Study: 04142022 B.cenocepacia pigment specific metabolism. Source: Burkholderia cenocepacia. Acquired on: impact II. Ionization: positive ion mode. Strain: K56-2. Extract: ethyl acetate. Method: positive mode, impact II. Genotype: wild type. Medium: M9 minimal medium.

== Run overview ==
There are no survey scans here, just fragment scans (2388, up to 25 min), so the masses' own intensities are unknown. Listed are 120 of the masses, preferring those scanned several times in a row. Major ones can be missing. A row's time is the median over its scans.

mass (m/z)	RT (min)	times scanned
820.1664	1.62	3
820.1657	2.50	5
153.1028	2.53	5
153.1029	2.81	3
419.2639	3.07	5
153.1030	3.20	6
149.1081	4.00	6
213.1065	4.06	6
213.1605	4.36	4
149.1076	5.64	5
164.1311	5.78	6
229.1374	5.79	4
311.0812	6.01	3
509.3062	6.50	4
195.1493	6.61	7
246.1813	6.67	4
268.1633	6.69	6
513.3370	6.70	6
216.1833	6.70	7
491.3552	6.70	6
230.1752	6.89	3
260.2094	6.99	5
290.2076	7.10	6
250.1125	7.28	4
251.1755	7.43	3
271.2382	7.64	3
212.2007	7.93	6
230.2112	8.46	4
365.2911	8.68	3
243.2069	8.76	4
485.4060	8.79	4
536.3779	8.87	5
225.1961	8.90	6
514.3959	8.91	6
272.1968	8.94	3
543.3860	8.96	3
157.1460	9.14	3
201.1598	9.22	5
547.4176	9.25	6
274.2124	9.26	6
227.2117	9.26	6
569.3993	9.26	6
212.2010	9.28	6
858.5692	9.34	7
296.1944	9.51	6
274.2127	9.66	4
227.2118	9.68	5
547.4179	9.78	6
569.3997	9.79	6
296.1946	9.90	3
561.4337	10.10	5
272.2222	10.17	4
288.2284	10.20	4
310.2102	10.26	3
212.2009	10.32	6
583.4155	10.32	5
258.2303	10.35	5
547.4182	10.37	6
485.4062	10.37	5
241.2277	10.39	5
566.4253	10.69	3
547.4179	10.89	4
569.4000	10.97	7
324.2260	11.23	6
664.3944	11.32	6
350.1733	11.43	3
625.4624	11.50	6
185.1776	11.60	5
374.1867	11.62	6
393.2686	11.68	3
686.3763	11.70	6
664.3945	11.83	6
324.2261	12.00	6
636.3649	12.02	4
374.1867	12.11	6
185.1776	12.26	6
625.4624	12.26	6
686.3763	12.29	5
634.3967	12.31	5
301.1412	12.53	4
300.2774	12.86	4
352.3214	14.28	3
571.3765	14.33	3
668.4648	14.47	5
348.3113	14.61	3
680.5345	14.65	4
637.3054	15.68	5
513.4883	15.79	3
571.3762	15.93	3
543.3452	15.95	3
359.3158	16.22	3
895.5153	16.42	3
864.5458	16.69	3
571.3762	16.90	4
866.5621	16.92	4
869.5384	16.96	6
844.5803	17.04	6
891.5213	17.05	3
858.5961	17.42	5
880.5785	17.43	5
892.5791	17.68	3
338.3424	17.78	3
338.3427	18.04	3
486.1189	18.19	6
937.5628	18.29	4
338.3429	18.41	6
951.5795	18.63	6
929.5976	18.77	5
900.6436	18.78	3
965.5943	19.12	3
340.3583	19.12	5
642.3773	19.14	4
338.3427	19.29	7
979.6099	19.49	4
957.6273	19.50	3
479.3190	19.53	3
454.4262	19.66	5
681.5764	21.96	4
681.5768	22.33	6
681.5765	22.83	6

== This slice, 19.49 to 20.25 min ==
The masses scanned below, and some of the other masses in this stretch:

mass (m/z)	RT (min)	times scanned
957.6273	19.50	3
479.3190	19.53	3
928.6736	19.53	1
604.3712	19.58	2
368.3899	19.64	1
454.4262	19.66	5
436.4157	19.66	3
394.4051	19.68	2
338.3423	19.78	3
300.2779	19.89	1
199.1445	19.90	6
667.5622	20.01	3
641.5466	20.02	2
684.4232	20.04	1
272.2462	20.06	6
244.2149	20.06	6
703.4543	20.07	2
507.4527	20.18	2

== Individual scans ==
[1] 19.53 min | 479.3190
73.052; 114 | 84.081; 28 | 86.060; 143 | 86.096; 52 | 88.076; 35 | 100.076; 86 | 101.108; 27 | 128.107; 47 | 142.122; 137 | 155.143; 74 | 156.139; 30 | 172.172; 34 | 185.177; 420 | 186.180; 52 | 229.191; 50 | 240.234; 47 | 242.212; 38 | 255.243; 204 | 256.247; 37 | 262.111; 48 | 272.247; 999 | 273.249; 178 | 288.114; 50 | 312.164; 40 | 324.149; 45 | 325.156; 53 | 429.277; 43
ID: Small ions: 100.076 C5H10NO+, 86.096 C5H12N+, 86.060 C4H8NO+.

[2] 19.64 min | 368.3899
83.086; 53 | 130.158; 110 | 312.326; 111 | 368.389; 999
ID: The ion is C24H50NO+. Class: Fatty Acyls.
Peaks:
83.086: C6H11+
130.158: C8H20N+
312.326: C20H42NO+ (loss of C4H8)
368.389: precursor

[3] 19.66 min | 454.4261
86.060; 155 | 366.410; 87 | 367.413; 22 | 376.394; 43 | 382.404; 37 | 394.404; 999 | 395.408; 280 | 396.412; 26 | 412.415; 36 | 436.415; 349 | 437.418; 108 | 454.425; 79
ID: Ion C28H56NO3+, likely [M+H]+ of C28H55NO3; structure open.
Chance of each structure for C28H55NO3 [M+H]+:
CCCCCCCCCCCCCCCCCCCCCCCC(=O)C(CO)NC(C)=O (in silico) (0.12)
something else (0.88)
Peaks:
86.060: C4H8NO+
366.410: C25H52N+ (loss of C3H4O3)
376.394: C26H50N+ (loss of C2H6O3)
394.404: C26H52NO+ (loss of C2H4O2)
436.415: C28H54NO2+ (loss of H2O)
454.425: precursor

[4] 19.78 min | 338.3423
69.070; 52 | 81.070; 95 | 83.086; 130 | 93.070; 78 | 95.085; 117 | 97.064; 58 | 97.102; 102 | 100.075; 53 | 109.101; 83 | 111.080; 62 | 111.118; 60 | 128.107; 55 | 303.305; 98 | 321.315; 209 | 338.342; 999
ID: C22H43NO, [M+H]+: FA 22:1 amide or an isomer (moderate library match). Class: fatty acid amide.
Peaks:
69.070: C5H9+
81.070: C6H9+
83.086: C6H11+
93.070: C7H9+
95.085: C7H11+
97.102: C7H13+
100.075: C5H10NO+
109.101: C8H13+
111.118: C8H15+
303.305: C22H39+ (loss of H2O + NH3)
321.315: C22H41O+ (loss of NH3)
338.342: precursor

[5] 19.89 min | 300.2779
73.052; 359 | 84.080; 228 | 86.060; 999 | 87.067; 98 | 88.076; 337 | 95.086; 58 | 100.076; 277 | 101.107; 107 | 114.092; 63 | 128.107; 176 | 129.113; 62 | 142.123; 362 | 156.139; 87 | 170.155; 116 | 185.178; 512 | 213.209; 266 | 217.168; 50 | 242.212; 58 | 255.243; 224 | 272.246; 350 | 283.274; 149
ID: Mass differences fit C2H4 to 272.246. Small ions: 100.076 C5H10NO+, 95.086 C7H11+, 88.076 C4H10NO+, 86.060 C4H8NO+, 84.080 C5H10N+.

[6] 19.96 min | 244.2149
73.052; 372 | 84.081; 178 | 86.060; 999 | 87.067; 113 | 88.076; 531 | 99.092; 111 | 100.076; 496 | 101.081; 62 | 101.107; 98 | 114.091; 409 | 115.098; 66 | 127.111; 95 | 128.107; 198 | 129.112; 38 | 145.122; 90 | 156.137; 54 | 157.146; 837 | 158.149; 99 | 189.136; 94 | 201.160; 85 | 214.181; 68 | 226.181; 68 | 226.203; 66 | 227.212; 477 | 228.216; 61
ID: Small ions: 101.107 C5H13N2+, 99.092 C5H11N2+. Ranked ion formulas (unconfirmed): C11H26N5O+ 0.21.

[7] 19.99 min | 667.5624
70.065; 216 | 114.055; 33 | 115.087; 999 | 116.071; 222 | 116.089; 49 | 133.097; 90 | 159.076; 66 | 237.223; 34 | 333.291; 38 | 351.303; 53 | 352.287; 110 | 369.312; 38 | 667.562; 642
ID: Ion C39H75N2O6+, likely [M+H]+ of C39H74N2O6; structure open. Class: Carboxylic acids and derivatives.
Chance of each structure for C39H74N2O6 [M+H]+:
CCCCCCC=CCCCCCCCC(O)CC(=O)OC(CCCCCCCCCCCCC)CC(=O)NC(CCCN)C(=O)O (in silico) (0.11)
something else (0.89)
Peaks:
70.065: C4H8N+
115.087: C5H11N2O+
116.071: C5H10NO2+
133.097: C5H13N2O2+
159.076: C6H11N2O3+
351.303: C26H39+
667.562: precursor

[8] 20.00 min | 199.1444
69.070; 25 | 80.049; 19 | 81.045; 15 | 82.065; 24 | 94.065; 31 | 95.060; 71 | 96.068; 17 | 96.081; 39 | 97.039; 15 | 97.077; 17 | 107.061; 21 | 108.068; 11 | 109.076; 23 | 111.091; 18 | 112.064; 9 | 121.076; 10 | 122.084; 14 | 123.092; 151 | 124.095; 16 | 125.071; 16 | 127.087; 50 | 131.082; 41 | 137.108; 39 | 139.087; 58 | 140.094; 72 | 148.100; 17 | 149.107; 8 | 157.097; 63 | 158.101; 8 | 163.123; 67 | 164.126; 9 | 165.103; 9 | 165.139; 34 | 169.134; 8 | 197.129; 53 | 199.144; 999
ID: Ion formula probably C10H19N2O2+.
Peaks:
69.070: C5H9+
80.049: C5H6N+
81.045: C4H5N2+
82.065: C5H8N+
94.065: C6H8N+
95.060: C5H7N2+
96.081: C6H10N+
97.039: C4H5N2O+
97.077: C5H9N2+
107.061: C6H7N2+
109.076: C6H9N2+ (loss of C4H10O2)
111.091: C6H11N2+ (loss of C4H8O2)
121.076: C7H9N2+
123.092: C7H11N2+ (loss of C3H8O2)
125.071: C6H9N2O+ (loss of C4H10O)
127.087: C6H11N2O+ (loss of C4H8O)
131.082: C5H11N2O2+ (loss of C5H8)
137.108: C8H13N2+ (loss of C2H6O2)
139.087: C7H11N2O+ (loss of C3H8O)
148.100: C9H12N2+•
149.107: C9H13N2+
157.097: C7H13N2O2+ (loss of C3H6)
163.123: C10H15N2+ (loss of 2 H2O)
169.134: C9H17N2O+ (loss of CH2O)
199.144: precursor

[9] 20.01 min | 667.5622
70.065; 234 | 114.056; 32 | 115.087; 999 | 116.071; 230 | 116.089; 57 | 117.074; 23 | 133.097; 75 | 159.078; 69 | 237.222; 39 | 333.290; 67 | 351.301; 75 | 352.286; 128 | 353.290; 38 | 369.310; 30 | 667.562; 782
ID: Ion C39H75N2O6+, likely [M+H]+ of C39H74N2O6; structure open. Class: Carboxylic acids and derivatives.
Chance of each structure for C39H74N2O6 [M+H]+:
CCCCCCC=CCCCCCCCC(O)CC(=O)OC(CCCCCCCCCCCCC)CC(=O)NC(CCCN)C(=O)O (in silico) (0.11)
something else (0.89)
Peaks:
70.065: C4H8N+
115.087: C5H11N2O+
116.071: C5H10NO2+
133.097: C5H13N2O2+
333.290: C21H37N2O+
351.301: C21H39N2O2+
352.286: C21H38NO3+
667.562: precursor

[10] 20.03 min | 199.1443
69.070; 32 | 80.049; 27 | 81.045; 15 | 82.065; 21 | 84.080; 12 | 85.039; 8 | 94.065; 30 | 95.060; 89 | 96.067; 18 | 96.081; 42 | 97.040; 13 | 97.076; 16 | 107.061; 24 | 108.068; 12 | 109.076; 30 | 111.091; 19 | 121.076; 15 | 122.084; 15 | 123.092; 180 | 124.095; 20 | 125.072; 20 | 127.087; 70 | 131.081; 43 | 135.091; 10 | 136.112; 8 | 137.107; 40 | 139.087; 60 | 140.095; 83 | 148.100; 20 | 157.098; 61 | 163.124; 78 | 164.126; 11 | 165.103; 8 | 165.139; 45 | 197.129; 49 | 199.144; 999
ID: Ion formula probably C10H19N2O2+.
Peaks:
69.070: C5H9+
80.049: C5H6N+
81.045: C4H5N2+
82.065: C5H8N+
84.080: C5H10N+
85.039: C3H5N2O+
94.065: C6H8N+
95.060: C5H7N2+
96.081: C6H10N+
97.040: C4H5N2O+
97.076: C5H9N2+
107.061: C6H7N2+
109.076: C6H9N2+ (loss of C4H10O2)
111.091: C6H11N2+ (loss of C4H8O2)
121.076: C7H9N2+
123.092: C7H11N2+ (loss of C3H8O2)
125.072: C6H9N2O+ (loss of C4H10O)
127.087: C6H11N2O+ (loss of C4H8O)
131.081: C5H11N2O2+ (loss of C5H8)
135.091: C8H11N2+
136.112: C9H14N+ (loss of CH5NO2)
137.107: C8H13N2+ (loss of C2H6O2)
139.087: C7H11N2O+ (loss of C3H8O)
148.100: C9H12N2+•
157.098: C7H13N2O2+ (loss of C3H6)
163.124: C10H15N2+ (loss of 2 H2O)
165.103: C9H13N2O+
199.144: precursor

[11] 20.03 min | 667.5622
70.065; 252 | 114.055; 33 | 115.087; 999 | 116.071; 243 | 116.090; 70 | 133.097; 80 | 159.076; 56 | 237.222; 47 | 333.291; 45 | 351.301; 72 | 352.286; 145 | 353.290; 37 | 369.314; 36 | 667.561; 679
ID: Ion C39H75N2O6+, likely [M+H]+ of C39H74N2O6; structure open. Class: Carboxylic acids and derivatives.
Chance of each structure for C39H74N2O6 [M+H]+:
CCCCCCC=CCCCCCCCC(O)CC(=O)OC(CCCCCCCCCCCCC)CC(=O)NC(CCCN)C(=O)O (in silico) (0.11)
something else (0.89)
Peaks:
70.065: C4H8N+
115.087: C5H11N2O+
116.071: C5H10NO2+
133.097: C5H13N2O2+
159.076: C6H11N2O3+
237.222: C16H29O+
333.291: C21H37N2O+
351.301: C21H39N2O2+
352.286: C21H38NO3+
667.561: precursor

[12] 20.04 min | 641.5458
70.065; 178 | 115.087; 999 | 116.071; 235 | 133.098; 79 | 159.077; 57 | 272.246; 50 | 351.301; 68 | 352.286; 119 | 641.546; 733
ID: Ion C37H73N2O6+, likely [M+H]+ of C37H72N2O6; structure open. Class: Carboxylic acids and derivatives.
Peaks:
70.065: C4H8N+
115.087: C5H11N2O+
116.071: C5H10NO2+
133.098: C5H13N2O2+
159.077: C6H11N2O3+
351.301: C21H39N2O2+
352.286: C21H38NO3+
641.546: precursor

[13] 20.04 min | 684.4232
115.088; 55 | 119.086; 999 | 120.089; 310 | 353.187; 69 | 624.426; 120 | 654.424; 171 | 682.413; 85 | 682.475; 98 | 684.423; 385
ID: Small ions: 119.086 C9H11+, 115.088 C5H11N2O+.

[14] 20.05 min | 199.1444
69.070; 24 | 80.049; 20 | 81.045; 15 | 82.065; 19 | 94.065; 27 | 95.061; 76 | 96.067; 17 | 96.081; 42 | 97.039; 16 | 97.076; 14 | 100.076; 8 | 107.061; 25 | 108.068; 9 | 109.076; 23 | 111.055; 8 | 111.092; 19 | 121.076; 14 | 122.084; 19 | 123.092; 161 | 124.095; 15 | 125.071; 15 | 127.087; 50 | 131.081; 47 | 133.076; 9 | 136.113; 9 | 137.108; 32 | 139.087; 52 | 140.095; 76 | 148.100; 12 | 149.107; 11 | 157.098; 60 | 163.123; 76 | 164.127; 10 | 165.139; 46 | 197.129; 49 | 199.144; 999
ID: Ion formula probably C10H19N2O2+.
Peaks:
69.070: C5H9+
80.049: C5H6N+
81.045: C4H5N2+
82.065: C5H8N+
94.065: C6H8N+
95.061: C5H7N2+
96.081: C6H10N+
97.039: C4H5N2O+
97.076: C5H9N2+
100.076: C5H10NO+ (loss of C5H9NO)
107.061: C6H7N2+
109.076: C6H9N2+ (loss of C4H10O2)
111.055: C5H7N2O+ (loss of C5H12O)
111.092: C6H11N2+ (loss of C4H8O2)
121.076: C7H9N2+
122.084: C7H10N2+•
123.092: C7H11N2+ (loss of C3H8O2)
125.071: C6H9N2O+ (loss of C4H10O)
127.087: C6H11N2O+ (loss of C4H8O)
131.081: C5H11N2O2+ (loss of C5H8)
133.076: C8H9N2+
137.108: C8H13N2+ (loss of C2H6O2)
139.087: C7H11N2O+ (loss of C3H8O)
149.107: C9H13N2+
157.098: C7H13N2O2+ (loss of C3H6)
163.123: C10H15N2+ (loss of 2 H2O)
199.144: precursor

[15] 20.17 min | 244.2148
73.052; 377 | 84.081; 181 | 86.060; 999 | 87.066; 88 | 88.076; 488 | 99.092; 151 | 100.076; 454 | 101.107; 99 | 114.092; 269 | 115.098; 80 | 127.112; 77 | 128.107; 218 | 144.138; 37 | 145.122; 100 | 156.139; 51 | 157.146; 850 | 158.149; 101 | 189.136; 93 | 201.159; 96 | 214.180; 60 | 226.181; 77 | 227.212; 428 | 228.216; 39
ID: Small ions: 99.092 C5H11N2+.

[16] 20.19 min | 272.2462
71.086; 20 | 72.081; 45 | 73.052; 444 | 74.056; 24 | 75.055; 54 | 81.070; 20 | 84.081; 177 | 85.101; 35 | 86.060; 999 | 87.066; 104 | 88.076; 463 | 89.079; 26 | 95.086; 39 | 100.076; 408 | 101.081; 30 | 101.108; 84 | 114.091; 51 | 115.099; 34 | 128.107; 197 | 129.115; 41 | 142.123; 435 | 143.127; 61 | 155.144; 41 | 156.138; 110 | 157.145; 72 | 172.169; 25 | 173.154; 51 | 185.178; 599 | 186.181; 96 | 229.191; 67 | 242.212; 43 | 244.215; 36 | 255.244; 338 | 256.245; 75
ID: Small ions: 101.108 C5H13N2+, 75.055 C2H7N2O+.

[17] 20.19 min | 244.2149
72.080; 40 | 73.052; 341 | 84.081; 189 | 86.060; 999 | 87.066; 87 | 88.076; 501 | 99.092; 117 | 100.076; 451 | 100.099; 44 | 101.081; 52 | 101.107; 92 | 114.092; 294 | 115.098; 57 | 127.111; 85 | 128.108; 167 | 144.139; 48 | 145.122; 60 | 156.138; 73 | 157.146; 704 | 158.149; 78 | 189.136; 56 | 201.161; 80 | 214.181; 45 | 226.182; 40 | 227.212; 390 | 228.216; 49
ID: Small ions: 99.092 C5H11N2+.

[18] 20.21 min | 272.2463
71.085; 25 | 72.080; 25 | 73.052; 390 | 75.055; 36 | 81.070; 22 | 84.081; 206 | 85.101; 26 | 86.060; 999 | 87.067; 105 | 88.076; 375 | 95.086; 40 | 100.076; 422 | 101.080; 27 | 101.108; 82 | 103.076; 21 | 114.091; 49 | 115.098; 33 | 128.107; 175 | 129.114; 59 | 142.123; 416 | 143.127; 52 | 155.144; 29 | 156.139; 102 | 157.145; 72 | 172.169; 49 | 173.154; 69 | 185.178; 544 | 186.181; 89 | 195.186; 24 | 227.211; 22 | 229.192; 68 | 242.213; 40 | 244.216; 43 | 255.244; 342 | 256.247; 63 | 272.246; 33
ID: Small ions: 101.108 C5H13N2+.

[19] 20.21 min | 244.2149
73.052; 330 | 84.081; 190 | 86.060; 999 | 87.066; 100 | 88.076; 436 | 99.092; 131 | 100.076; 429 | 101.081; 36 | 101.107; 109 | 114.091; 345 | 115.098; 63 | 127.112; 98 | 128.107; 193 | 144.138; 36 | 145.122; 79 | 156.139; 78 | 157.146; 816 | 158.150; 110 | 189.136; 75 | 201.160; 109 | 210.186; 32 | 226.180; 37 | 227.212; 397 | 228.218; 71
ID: Small ions: 99.092 C5H11N2+.

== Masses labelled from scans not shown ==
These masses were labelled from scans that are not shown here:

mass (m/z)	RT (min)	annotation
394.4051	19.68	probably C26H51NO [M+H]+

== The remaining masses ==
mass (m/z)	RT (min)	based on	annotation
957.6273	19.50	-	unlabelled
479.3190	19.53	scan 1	unlabelled
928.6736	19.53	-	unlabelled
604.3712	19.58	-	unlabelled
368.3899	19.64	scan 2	C24H50NO+
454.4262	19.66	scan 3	probably C28H55NO3 [M+H]+
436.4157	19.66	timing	probably [M+H-H2O]+ of the molecule that gives 454.4262 (C28H55NO3)
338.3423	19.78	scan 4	tentatively FA 22:1 amide or an isomer, C22H43NO [M+H]+, usually a lab contaminant
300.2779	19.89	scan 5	unlabelled
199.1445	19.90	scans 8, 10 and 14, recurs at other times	tentatively C10H19N2O2+ (perhaps background, or a peak's tail)
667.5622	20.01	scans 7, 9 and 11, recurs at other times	probably C39H74N2O6 [M+H]+ (perhaps background, or a peak's tail)
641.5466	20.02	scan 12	probably C37H72N2O6 [M+H]+
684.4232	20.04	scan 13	unlabelled
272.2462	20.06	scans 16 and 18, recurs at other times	unlabelled (perhaps background, or a peak's tail)
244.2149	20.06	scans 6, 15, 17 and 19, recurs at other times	unlabelled (perhaps background, or a peak's tail)
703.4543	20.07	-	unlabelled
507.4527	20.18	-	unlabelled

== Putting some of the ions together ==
- At 19.66 min, 2 masses probably come from one molecule, C28H55NO3: 454.4262 [M+H]+ and 436.4157 [M+H-H2O]+.